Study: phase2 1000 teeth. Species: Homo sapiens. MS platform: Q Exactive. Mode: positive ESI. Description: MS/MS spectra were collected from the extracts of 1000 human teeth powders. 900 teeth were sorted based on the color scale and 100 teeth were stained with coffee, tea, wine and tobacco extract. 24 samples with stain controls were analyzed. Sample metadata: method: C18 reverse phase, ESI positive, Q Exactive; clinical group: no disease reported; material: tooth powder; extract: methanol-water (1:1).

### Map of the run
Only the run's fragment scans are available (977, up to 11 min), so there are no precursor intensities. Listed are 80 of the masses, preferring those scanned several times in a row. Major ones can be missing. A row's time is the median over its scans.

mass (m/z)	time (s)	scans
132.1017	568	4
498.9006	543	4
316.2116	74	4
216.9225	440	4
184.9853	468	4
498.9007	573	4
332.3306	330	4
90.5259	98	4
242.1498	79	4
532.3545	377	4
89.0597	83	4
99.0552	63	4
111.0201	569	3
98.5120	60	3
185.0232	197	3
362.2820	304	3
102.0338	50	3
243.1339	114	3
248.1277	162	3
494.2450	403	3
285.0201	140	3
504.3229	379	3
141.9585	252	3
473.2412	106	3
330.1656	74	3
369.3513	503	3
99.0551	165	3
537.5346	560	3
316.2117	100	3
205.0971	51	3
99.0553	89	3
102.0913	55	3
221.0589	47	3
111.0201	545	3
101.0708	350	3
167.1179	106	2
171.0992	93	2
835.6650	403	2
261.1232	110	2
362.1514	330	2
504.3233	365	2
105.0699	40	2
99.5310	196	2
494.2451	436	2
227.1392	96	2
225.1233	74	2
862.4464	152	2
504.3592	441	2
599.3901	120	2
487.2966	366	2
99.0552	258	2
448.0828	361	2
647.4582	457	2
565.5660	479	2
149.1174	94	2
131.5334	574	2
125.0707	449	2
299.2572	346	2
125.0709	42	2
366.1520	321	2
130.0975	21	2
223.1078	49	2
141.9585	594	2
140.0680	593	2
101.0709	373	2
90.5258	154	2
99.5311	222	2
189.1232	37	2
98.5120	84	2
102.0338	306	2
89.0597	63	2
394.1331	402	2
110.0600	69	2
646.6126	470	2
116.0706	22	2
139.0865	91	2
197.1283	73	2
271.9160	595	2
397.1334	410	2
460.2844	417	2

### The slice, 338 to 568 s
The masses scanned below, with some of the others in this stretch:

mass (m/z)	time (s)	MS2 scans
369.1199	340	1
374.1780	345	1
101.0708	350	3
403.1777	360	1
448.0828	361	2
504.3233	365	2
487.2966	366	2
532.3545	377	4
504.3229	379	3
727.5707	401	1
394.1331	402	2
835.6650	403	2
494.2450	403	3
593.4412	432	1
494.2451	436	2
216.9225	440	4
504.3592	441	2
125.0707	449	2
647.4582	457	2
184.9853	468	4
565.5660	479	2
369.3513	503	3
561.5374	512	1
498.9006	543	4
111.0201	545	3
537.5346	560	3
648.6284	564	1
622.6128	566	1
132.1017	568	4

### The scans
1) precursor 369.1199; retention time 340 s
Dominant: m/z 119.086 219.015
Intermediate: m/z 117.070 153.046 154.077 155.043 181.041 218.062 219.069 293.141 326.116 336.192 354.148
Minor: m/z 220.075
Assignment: Small ions: 119.086 C9H11+, 117.070 C9H9+.

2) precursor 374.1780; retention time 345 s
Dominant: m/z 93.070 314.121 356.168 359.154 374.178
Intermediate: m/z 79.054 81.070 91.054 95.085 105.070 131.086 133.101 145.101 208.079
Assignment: C21H28NO3S+; most likely C21H27NO3S as [M+H]+. No structure assigned.
Peak assignments:
- 374.178 = C21H28NO3S+ precursor
- 359.154 = C20H25NO3S+•
- 356.168 = C21H26NO2S+ (H2O lost)
- 314.121 = C18H20NO2S+ (C3H8O lost)
- 208.079 = C11H14NOS+
- 145.101 = C11H13+
- 133.101 = C10H13+
- 131.086 = C10H11+
- 105.070 = C8H9+
- 95.085 = C7H11+
- 93.070 = C7H9+
- 91.054 = C7H7+
- 81.070 = C6H9+
- 79.054 = C6H7+

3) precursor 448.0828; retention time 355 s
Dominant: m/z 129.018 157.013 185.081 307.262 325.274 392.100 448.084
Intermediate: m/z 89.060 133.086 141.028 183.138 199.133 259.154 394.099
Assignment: Small ions: 89.060 C4H9O2+. Often a marker: 89.060 (polyethylene glycol unit); isomers are possible.

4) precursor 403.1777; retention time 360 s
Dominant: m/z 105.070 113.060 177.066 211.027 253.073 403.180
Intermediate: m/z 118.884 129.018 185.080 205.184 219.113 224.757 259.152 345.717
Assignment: Small ions: 113.060 C6H9O2+, 105.070 C8H9+.

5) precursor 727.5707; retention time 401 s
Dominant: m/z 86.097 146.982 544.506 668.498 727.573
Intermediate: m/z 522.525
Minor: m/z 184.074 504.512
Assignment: C39H81N2NaO6P+; most likely C39H81N2O6P as [M+Na]+. No structure assigned.
Peak assignments:
- 727.573 = C39H81N2NaO6P+ precursor
- 668.498 = C36H72NNaO6P+ (C3H9N lost)
- 544.506 = C34H67NNaO2+
- 522.525 = C34H68NO2+
- 146.982 = C2H5NaO4P+
- 86.097 = C5H12N+

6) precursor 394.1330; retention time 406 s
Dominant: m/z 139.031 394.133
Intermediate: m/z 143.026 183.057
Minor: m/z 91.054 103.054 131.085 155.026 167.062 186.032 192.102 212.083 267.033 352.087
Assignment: Small ions: 131.085 C10H11+. Formula candidates: C21H26Cl2NO2+ 0.32.

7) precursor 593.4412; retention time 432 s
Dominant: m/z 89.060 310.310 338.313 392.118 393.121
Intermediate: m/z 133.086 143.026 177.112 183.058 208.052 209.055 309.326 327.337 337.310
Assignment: Small ions: 133.086 C6H13O3+, 89.060 C4H9O2+. Often a marker: 133.086 (polyethylene glycol unit), 89.060 (polyethylene glycol unit); isomers are possible.

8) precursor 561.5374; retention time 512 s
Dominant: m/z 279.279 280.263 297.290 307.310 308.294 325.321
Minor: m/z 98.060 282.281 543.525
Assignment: C36H69N2O2+; most likely C36H68N2O2 as [M+H]+. No structure assigned. Likely class: Fatty Acyls.
Candidates for C36H68N2O2 [M+H]+, with the chance of each:
- CCCCCCC=CCCCCCCCC(=O)NCCNC(=O)CCCCCCCC=CCCCCCCCC (in silico) (20%)
- other (80%)
Peak assignments:
- 325.321 = C20H41N2O+
- 308.294 = C20H38NO+
- 307.310 = C20H39N2+
- 297.290 = C18H37N2O+
- 280.263 = C18H34NO+
- 279.279 = C18H35N2+

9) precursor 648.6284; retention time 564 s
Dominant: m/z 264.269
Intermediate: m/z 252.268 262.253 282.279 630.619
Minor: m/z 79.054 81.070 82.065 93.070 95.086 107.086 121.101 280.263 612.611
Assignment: ceramide; Cer 18:1;O2/24:1; C42H81NO3; [M+H]+. Double-bond positions are not determined.
Peak assignments:
- 630.619 = C42H80NO2+ (H2O lost)
- 282.279 = C18H36NO+
- 264.269 = C18H34N+
- 262.253 = C18H32N+
- 252.268 = C17H34N+

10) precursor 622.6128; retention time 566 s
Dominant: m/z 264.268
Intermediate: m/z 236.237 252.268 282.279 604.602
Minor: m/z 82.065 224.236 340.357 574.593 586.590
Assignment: Level 3: Cer 18:1;O2/22:0 | C40H79NO3 | [M+H]+. Double-bond positions are not determined.
Peak assignments:
- 604.602 = C40H78NO2+ (H2O lost)
- 282.279 = C18H36NO+
- 264.268 = C18H34N+
- 252.268 = C17H34N+
- 236.237 = C16H30N+

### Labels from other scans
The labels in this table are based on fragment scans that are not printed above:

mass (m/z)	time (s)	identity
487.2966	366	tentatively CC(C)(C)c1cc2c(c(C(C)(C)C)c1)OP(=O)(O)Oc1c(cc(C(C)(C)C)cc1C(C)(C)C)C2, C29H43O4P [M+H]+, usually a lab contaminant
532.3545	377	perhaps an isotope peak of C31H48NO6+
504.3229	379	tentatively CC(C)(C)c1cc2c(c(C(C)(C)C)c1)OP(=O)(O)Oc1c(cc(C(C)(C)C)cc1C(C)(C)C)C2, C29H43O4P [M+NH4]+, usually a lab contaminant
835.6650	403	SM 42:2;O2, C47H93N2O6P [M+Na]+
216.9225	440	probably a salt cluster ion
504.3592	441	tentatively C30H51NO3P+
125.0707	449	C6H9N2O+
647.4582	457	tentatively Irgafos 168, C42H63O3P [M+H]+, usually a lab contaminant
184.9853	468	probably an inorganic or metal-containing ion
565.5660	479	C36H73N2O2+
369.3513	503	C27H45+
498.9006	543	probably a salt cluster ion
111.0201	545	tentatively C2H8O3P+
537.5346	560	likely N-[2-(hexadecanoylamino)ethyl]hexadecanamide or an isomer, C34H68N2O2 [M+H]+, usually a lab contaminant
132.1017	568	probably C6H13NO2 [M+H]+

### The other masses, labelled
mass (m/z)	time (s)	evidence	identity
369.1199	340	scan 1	not assigned
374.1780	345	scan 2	probably C21H27NO3S [M+H]+
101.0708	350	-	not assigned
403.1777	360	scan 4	not assigned
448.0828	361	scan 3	not assigned
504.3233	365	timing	probably [M+NH4]+ of the molecule that gives 487.2966 (C29H43O4P), usually a lab contaminant
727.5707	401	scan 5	probably C39H81N2O6P [M+Na]+
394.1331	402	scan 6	not assigned
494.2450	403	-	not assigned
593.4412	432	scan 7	not assigned
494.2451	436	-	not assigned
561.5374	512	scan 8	probably C36H68N2O2 [M+H]+
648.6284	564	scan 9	Cer 18:1;O2/24:1, C42H81NO3 [M+H]+
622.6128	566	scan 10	Cer 18:1;O2/22:0, C40H79NO3 [M+H]+

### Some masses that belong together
- At 366 s, 2 masses probably come from one molecule, tentatively CC(C)(C)c1cc2c(c(C(C)(C)C)c1)OP(=O)(O)Oc1c(cc(C(C)(C)C)cc1C(C)(C)C)C2 (C29H43O4P), usually a lab contaminant: 487.2966 [M+H]+ and 504.3233 [M+NH4]+.